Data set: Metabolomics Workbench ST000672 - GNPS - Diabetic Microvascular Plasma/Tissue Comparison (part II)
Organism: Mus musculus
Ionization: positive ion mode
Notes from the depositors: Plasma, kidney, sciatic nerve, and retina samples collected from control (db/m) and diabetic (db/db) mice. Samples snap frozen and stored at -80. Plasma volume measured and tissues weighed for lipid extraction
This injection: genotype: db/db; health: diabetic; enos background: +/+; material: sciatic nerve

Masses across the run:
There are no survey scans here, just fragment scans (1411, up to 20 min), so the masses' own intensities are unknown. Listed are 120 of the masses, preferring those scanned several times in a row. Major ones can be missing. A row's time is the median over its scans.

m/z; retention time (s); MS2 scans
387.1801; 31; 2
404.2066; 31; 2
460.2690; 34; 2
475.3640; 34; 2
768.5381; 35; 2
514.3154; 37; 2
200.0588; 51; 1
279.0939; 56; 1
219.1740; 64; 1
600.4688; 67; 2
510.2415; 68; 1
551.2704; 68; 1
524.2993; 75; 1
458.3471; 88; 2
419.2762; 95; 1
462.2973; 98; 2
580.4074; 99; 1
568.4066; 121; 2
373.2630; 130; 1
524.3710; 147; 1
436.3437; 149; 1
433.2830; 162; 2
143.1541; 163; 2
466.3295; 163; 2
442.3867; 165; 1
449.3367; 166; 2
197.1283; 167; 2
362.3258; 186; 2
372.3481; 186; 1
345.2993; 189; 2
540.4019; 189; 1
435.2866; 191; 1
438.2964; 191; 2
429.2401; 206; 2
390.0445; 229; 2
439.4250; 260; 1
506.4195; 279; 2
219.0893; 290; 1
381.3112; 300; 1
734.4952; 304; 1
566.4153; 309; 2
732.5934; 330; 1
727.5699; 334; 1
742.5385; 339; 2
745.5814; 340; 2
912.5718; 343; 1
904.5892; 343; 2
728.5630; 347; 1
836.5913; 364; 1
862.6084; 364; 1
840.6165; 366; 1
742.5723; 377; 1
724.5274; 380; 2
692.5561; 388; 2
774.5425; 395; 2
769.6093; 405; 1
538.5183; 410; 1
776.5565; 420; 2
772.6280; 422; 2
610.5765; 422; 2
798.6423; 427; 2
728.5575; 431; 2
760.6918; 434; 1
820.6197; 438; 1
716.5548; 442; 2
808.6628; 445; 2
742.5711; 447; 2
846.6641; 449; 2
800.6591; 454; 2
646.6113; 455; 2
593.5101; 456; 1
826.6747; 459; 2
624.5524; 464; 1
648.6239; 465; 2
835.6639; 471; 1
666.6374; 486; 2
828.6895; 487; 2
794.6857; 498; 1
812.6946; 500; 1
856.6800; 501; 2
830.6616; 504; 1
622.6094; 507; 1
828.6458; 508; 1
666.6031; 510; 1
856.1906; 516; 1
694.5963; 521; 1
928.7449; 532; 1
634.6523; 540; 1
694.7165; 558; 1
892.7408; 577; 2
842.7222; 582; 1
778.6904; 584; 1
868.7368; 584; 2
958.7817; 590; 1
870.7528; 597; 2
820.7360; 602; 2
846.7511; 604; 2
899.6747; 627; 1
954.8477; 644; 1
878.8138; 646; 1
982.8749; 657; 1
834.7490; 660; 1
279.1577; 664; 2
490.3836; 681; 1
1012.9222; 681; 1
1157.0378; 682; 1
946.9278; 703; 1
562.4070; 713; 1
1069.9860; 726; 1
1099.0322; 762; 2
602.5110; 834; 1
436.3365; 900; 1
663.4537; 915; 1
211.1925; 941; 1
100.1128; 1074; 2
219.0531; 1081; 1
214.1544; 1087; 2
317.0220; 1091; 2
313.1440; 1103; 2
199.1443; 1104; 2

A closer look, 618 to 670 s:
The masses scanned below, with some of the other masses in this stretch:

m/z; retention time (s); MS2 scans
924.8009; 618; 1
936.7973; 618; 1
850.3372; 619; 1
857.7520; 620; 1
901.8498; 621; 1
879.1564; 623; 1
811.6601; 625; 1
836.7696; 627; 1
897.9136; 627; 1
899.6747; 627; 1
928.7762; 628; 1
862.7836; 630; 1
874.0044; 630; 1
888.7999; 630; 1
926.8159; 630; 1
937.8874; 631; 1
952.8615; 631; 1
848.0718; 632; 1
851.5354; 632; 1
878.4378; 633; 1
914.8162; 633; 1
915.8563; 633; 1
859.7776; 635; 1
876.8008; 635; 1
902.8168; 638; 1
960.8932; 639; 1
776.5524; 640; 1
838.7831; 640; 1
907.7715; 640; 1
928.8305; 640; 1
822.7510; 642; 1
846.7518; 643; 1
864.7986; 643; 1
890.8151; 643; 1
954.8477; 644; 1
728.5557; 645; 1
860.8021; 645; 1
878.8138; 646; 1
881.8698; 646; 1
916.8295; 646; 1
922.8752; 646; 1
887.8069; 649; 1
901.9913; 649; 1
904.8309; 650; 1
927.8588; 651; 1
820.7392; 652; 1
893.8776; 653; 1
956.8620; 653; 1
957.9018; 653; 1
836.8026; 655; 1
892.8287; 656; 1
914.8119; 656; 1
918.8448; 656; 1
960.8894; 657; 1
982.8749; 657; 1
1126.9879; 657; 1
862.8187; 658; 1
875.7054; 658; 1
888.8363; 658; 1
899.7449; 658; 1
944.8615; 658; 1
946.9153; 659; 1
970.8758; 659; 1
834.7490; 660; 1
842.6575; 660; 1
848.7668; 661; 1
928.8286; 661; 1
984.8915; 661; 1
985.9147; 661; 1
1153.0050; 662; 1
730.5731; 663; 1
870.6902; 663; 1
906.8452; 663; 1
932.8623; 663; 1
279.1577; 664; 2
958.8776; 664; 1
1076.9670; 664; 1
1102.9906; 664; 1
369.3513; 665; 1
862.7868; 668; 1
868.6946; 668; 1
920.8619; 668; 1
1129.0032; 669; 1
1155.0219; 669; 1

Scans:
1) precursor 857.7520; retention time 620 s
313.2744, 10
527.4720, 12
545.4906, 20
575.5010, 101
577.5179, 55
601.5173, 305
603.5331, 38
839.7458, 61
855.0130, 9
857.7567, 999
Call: Fragments: 839.7458 C55H99O5+, 601.5173 C39H69O4+. Tentative composition C55H101O6+.

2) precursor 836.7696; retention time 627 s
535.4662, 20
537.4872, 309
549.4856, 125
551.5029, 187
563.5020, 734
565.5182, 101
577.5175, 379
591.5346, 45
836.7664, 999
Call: Assigned ions: 577.5175 C37H69O4+, 563.5020 C36H67O4+, 551.5029 C35H67O4+, 537.4872 C34H65O4+. Lipid: TG 49:1 (C52H98O6, [M+NH4]+).

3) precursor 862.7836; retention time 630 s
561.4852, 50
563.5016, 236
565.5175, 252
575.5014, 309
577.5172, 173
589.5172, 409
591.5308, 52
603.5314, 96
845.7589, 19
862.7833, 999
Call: Peaks explained: 845.7589 C54H101O6+, 589.5172 C38H69O4+, 577.5172 C37H69O4+, 575.5014 C37H67O4+, 565.5175 C36H69O4+, 563.5016 C36H67O4+. [M+NH4]+ of TG 51:2, C54H100O6 (rule-based lipid annotation). Sum composition; the individual chains are not resolved.

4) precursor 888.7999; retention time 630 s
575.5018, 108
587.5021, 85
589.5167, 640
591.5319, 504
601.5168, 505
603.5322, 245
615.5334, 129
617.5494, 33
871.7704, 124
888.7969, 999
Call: Fragments: 617.5494 C40H73O4+, 615.5334 C40H71O4+, 601.5168 C39H69O4+, 587.5021 C38H67O4+, 575.5018 C37H67O4+. [M+NH4]+ of TG 53:3, C56H102O6 (rule-based lipid annotation).

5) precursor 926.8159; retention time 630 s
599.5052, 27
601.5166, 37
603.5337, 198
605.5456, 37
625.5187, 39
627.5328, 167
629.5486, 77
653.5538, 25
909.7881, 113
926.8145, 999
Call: Fragments: 627.5328 C41H71O4+, 603.5337 C39H71O4+. Lipid: TG 56:5 (C59H104O6, [M+NH4]+). Sum composition; the individual chains are not resolved.

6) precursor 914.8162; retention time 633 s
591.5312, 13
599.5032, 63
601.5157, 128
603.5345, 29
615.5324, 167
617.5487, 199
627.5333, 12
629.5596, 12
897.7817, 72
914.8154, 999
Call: Fragment formulas: 617.5487 C40H73O4+, 615.5324 C40H71O4+, 599.5032 C39H67O4+. The ion is C58H108NO6+. Estimated probability 1.00. Class: Glycerolipids.

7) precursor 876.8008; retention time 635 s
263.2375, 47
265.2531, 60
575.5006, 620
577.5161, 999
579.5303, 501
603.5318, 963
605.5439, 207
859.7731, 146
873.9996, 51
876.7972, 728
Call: Fragments: 859.7731 C55H103O6+, 265.2531 C18H33O+. triacylglycerol; TG 52:2; C55H102O6; [M+NH4]+.

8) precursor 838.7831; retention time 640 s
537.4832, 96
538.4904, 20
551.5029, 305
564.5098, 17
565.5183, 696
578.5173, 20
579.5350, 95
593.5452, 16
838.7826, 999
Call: Fragments: 579.5350 C37H71O4+, 565.5183 C36H69O4+, 551.5029 C35H67O4+. triacylglycerol; TG 49:0; C52H100O6; [M+NH4]+. Sum composition; the individual chains are not resolved.

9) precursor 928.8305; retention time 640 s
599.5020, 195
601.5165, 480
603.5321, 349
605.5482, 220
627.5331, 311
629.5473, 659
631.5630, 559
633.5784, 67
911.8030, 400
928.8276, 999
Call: Assigned product ions: 911.8030 C59H107O6+, 627.5331 C41H71O4+, 605.5482 C39H73O4+, 599.5020 C39H67O4+. Level 3: TG 56:4 | C59H106O6 | [M+NH4]+. Sum composition; the individual chains are not resolved.

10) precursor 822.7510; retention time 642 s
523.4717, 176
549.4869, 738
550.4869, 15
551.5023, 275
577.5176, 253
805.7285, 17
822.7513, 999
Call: Assigned product ions: 577.5176 C37H69O4+, 551.5023 C35H67O4+, 549.4869 C35H65O4+, 523.4717 C33H63O4+. Level 3: TG 48:1 | C51H96O6 | [M+NH4]+. Only the total of carbons and double bonds is known.

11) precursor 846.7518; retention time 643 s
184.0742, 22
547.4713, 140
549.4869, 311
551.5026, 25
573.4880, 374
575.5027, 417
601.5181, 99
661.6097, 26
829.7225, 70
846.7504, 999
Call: Lipid: TG 50:3 (C53H96O6, [M+NH4]+).

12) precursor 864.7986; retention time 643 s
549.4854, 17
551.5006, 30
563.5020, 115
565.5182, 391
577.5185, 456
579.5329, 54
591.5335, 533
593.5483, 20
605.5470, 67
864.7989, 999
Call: Peaks explained: 591.5335 C38H71O4+, 579.5329 C37H71O4+, 577.5185 C37H69O4+, 565.5182 C36H69O4+, 563.5020 C36H67O4+. Level 3: TG 51:1 | C54H102O6 | [M+NH4]+.

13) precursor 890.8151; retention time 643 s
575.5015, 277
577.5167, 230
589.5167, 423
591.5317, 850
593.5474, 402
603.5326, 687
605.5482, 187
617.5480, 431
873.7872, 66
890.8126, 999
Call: Peaks explained: 617.5480 C40H73O4+, 605.5482 C39H73O4+, 603.5326 C39H71O4+, 575.5015 C37H67O4+. Lipid: TG 53:2 (C56H104O6, [M+NH4]+). Only the total of carbons and double bonds is known.

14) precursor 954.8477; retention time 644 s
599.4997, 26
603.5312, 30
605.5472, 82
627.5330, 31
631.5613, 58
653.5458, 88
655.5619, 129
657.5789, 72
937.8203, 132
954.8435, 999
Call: Fragments: 937.8203 C61H109O6+, 627.5330 C41H71O4+. Lipid: TG 58:5 (C61H108O6, [M+NH4]+). Sum composition; the individual chains are not resolved.

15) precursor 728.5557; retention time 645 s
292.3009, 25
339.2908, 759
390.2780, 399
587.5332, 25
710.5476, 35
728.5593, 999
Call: Fragments: 710.5476 C41H77NO6P+, 339.2908 C21H39O3+. C41H79NO7P+; most likely C41H78NO7P as [M+H]+. No structure assigned. Estimated probability 1.00. Class: Glycerophospholipids.

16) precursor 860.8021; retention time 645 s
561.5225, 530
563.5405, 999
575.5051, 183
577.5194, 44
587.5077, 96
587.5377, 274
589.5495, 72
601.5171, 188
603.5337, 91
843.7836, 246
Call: Assigned product ions: 587.5377 C39H71O3+, 563.5405 C37H71O3+, 561.5225 C37H69O3+. Tentative: TG O-52:3 (C55H102O5, [M+NH4]+). Sum composition; the individual chains are not resolved. Belongs to ether triacylglycerol.

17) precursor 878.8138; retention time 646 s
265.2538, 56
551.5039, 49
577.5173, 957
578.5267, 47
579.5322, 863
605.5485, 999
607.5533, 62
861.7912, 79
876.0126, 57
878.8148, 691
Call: Fragments: 861.7912 C55H105O6+, 605.5485 C39H73O4+, 577.5173 C37H69O4+. Level 3: TG 52:1 | C55H104O6 | [M+NH4]+. Only the total of carbons and double bonds is known.

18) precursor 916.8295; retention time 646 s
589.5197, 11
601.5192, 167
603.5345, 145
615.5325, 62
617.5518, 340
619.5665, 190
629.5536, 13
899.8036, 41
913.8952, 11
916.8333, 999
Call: Fragments: 899.8036 C58H107O6+, 619.5665 C40H75O4+, 617.5518 C40H73O4+, 615.5325 C40H71O4+, 603.5345 C39H71O4+, 601.5192 C39H69O4+. [M+NH4]+ of TG 55:3, C58H106O6 (rule-based lipid annotation).

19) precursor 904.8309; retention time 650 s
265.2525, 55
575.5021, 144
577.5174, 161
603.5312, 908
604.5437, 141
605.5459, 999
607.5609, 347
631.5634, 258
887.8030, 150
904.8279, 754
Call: Fragments: 887.8030 C57H107O6+, 577.5174 C37H69O4+, 575.5021 C37H67O4+. [M+NH4]+ of TG 54:2, C57H106O6 (rule-based lipid annotation). Only the total of carbons and double bonds is known.

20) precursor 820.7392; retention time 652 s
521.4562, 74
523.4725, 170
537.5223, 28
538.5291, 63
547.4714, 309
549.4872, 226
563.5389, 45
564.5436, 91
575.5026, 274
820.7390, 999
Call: Assigned ions: 575.5026 C37H67O4+, 549.4872 C35H65O4+, 547.4714 C35H63O4+. Level 3: TG 48:2 | C51H94O6 | [M+NH4]+.

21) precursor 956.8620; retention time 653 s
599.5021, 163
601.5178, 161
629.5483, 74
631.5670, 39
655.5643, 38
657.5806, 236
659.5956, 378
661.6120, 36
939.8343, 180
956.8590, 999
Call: Peaks explained: 939.8343 C61H111O6+, 659.5956 C43H79O4+, 657.5806 C43H77O4+, 629.5483 C41H73O4+, 601.5178 C39H69O4+, 599.5021 C39H67O4+. triacylglycerol; TG 58:4; C61H110O6; [M+NH4]+.

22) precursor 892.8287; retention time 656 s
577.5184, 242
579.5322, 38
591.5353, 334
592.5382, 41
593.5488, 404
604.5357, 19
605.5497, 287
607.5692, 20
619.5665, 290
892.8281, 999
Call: Fragments: 619.5665 C40H75O4+, 593.5488 C38H73O4+, 591.5353 C38H71O4+. [M+NH4]+ of TG 53:1, C56H106O6 (rule-based lipid annotation).

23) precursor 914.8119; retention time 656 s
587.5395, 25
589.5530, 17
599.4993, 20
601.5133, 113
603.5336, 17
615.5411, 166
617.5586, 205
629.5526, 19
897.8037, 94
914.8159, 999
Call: Fragments: 629.5526 C41H73O4+, 603.5336 C39H71O4+, 587.5395 C39H71O3+. The ion is C58H108NO6+. Estimated probability 1.00. Class: Glycerolipids.

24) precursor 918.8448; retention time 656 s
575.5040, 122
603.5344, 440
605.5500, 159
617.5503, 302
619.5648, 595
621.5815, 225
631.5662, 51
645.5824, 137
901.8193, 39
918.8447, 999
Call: Assigned ions: 621.5815 C40H77O4+, 619.5648 C40H75O4+, 617.5503 C40H73O4+, 603.5344 C39H71O4+. Lipid: TG 55:2 (C58H108O6, [M+NH4]+). Sum composition; the individual chains are not resolved.

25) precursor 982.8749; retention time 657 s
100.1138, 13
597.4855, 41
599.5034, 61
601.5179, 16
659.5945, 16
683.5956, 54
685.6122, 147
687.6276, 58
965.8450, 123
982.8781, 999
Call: Peaks explained: 687.6276 C45H83O4+, 685.6122 C45H81O4+, 599.5034 C39H67O4+. The ion is C63H116NO6+. Estimated probability 0.99. Class: Glycerolipids.

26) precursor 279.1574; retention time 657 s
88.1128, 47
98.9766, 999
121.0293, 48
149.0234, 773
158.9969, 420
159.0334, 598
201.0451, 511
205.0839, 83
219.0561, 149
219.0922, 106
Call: Reads as calcium adduct ion (CaC10H27N2O4+). Estimated probability 0.73.

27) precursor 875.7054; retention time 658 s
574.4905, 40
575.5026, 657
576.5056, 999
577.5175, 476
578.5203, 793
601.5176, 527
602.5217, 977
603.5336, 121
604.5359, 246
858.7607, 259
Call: Tentative composition C55H96NaO6+. Another ion of the same compound would help confirm this.

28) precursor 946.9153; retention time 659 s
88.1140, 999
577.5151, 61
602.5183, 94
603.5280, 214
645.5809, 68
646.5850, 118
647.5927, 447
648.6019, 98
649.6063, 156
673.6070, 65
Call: Tentative composition C61H120NO5+.

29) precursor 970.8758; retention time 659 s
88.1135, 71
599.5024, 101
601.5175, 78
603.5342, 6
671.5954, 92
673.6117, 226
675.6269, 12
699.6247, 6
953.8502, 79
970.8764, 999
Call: Assigned product ions: 953.8502 C62H113O6+, 673.6117 C44H81O4+, 671.5954 C44H79O4+, 599.5024 C39H67O4+. The ion is C62H116NO6+. Estimated probability 0.99. Class: Glycerolipids.

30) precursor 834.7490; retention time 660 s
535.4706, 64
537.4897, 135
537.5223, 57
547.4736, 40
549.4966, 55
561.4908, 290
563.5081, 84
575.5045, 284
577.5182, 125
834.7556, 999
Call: Fragments: 577.5182 C37H69O4+, 575.5045 C37H67O4+, 561.4908 C36H65O4+, 537.4897 C34H65O4+. Lipid: TG 49:2 (C52H96O6, [M+NH4]+). Sum composition; the individual chains are not resolved.

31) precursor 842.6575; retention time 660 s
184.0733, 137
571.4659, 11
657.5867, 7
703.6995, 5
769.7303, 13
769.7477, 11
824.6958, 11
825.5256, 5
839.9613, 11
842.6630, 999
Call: [M+H]+ of PC 40:2, C48H92NO8P (rule-based lipid annotation).

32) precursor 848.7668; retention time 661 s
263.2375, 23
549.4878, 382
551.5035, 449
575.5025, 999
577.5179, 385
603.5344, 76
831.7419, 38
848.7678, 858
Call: Peaks explained: 603.5344 C39H71O4+, 577.5179 C37H69O4+, 575.5025 C37H67O4+, 551.5035 C35H67O4+, 549.4878 C35H65O4+. Level 3: TG 50:2 | C53H98O6 | [M+NH4]+.

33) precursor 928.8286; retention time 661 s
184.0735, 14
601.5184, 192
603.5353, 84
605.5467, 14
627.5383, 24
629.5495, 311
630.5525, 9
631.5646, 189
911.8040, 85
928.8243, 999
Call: Assigned product ions: 631.5646 C41H75O4+, 629.5495 C41H73O4+, 601.5184 C39H69O4+. Level 3: TG 56:4 | C59H106O6 | [M+NH4]+.

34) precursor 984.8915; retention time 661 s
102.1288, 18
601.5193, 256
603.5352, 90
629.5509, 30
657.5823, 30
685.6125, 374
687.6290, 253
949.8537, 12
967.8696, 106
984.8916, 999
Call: Fragment formulas: 967.8696 C63H115O6+, 687.6290 C45H83O4+, 685.6125 C45H81O4+, 657.5823 C43H77O4+, 603.5352 C39H71O4+, 601.5193 C39H69O4+. triacylglycerol; TG 60:4; C63H114O6; [M+NH4]+. Only the total of carbons and double bonds is known.

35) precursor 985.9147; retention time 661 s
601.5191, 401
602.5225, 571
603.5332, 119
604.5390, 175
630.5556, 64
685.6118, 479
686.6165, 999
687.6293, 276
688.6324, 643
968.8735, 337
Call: Tentative composition C64H121O6+. Another ion of the same compound would help confirm this.

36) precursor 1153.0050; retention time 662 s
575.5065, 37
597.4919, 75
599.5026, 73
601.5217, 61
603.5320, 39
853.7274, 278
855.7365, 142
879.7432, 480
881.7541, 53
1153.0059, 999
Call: The ion is C73H134NO8+. Estimated probability 0.98. Class: Glycerolipids.

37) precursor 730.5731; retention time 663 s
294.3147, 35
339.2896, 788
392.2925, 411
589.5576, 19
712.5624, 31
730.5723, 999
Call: The ion is C41H81NO7P+. Estimated probability 1.00. Class: Glycerophospholipids.

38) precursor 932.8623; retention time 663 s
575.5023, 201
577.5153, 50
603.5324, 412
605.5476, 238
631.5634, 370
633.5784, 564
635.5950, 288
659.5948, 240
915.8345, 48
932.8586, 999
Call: Fragment formulas: 915.8345 C59H111O6+, 659.5948 C43H79O4+, 635.5950 C41H79O4+, 603.5324 C39H71O4+, 575.5023 C37H67O4+. [M+NH4]+ of TG 56:2, C59H110O6 (rule-based lipid annotation). Sum composition; the individual chains are not resolved.

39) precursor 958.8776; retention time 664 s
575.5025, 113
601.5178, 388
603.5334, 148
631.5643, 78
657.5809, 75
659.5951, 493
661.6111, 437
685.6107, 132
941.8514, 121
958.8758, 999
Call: Fragment formulas: 661.6111 C43H81O4+, 659.5951 C43H79O4+. [M+NH4]+ of TG 58:3, C61H112O6 (rule-based lipid annotation).

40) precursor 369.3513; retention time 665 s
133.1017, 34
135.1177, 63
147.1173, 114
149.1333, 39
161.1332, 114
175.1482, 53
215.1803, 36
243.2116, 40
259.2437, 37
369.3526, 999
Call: Peaks explained: 161.1332 C12H17+, 147.1173 C11H15+, 135.1177 C10H15+. The ion is C27H45+. Estimated probability 1.00.

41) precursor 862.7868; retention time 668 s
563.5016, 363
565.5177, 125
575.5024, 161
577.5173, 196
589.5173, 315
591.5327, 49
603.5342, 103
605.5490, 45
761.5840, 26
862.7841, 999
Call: Fragment formulas: 589.5173 C38H69O4+, 577.5173 C37H69O4+, 575.5024 C37H67O4+, 563.5016 C36H67O4+. Level 3: TG 51:2 | C54H100O6 | [M+NH4]+.

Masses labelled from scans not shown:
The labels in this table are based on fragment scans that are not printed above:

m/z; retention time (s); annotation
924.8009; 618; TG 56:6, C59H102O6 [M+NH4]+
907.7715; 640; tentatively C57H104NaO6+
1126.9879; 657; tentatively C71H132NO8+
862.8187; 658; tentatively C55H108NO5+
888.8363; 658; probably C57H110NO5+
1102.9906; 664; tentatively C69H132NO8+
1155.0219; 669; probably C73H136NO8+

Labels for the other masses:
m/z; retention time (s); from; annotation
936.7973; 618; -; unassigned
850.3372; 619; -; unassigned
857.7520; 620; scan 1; tentatively C55H101O6+
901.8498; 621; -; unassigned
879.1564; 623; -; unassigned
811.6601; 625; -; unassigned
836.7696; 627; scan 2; TG 49:1, C52H98O6 [M+NH4]+
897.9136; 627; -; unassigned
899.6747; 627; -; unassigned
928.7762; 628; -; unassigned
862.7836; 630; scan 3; TG 51:2, C54H100O6 [M+NH4]+
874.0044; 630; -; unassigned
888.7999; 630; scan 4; TG 53:3, C56H102O6 [M+NH4]+
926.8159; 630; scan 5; TG 56:5, C59H104O6 [M+NH4]+
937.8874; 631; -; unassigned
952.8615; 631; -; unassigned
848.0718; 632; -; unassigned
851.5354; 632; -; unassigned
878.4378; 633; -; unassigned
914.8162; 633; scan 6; C58H108NO6+
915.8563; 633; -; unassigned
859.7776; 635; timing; probably [M+H]+ of the molecule that gives 876.8008 (TG 52:2)
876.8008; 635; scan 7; TG 52:2, C55H102O6 [M+NH4]+
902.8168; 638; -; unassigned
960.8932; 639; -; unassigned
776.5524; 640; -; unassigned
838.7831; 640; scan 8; TG 49:0, C52H100O6 [M+NH4]+
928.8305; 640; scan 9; TG 56:4, C59H106O6 [M+NH4]+
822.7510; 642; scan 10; TG 48:1, C51H96O6 [M+NH4]+
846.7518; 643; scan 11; TG 50:3, C53H96O6 [M+NH4]+
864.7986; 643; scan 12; TG 51:1, C54H102O6 [M+NH4]+
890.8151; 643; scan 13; TG 53:2, C56H104O6 [M+NH4]+
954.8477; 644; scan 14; TG 58:5, C61H108O6 [M+NH4]+
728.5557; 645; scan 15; probably C41H78NO7P [M+H]+
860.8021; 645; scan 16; tentatively TG O-52:3 or an isomer, C55H102O5 [M+NH4]+
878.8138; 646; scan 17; TG 52:1, C55H104O6 [M+NH4]+
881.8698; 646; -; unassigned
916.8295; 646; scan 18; TG 55:3, C58H106O6 [M+NH4]+
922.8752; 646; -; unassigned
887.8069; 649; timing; probably [M+H]+ of the molecule that gives 904.8309 (TG 54:2)
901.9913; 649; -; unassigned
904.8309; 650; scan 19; TG 54:2, C57H106O6 [M+NH4]+
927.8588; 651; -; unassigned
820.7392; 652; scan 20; TG 48:2, C51H94O6 [M+NH4]+
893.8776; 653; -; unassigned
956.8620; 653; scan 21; TG 58:4, C61H110O6 [M+NH4]+
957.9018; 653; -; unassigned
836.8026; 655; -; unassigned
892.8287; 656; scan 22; TG 53:1, C56H106O6 [M+NH4]+
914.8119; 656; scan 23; C58H108NO6+
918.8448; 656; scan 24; TG 55:2, C58H108O6 [M+NH4]+
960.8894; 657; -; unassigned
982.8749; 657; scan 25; C63H116NO6+
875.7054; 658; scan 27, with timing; tentatively C55H96NaO6+, though it may just be [M+2Na-H]+ of the molecule that gives 848.7668 (TG 50:2)
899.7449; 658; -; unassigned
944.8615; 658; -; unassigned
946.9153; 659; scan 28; tentatively C61H120NO5+
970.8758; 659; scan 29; C62H116NO6+
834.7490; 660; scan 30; TG 49:2, C52H96O6 [M+NH4]+
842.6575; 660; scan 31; PC 40:2, C48H92NO8P [M+H]+
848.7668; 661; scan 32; TG 50:2, C53H98O6 [M+NH4]+
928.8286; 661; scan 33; TG 56:4, C59H106O6 [M+NH4]+
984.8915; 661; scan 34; TG 60:4, C63H114O6 [M+NH4]+
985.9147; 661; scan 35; tentatively C64H121O6+
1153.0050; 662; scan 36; C73H134NO8+
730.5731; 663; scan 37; C41H81NO7P+
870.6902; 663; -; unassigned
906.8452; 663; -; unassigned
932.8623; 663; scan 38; TG 56:2, C59H110O6 [M+NH4]+
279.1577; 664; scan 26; probably a calcium adduct ion
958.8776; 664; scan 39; TG 58:3, C61H112O6 [M+NH4]+
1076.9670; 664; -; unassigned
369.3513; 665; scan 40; C27H45+
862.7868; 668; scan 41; TG 51:2, C54H100O6 [M+NH4]+
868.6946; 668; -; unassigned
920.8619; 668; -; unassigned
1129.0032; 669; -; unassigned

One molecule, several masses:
- At 635 s, 2 masses probably come from one molecule, TG 52:2 (C55H102O6): 876.8008 [M+NH4]+ and 859.7776 [M+H]+.
- At 650 s, 2 masses probably come from one molecule, TG 54:2 (C57H106O6): 904.8309 [M+NH4]+ and 887.8069 [M+H]+.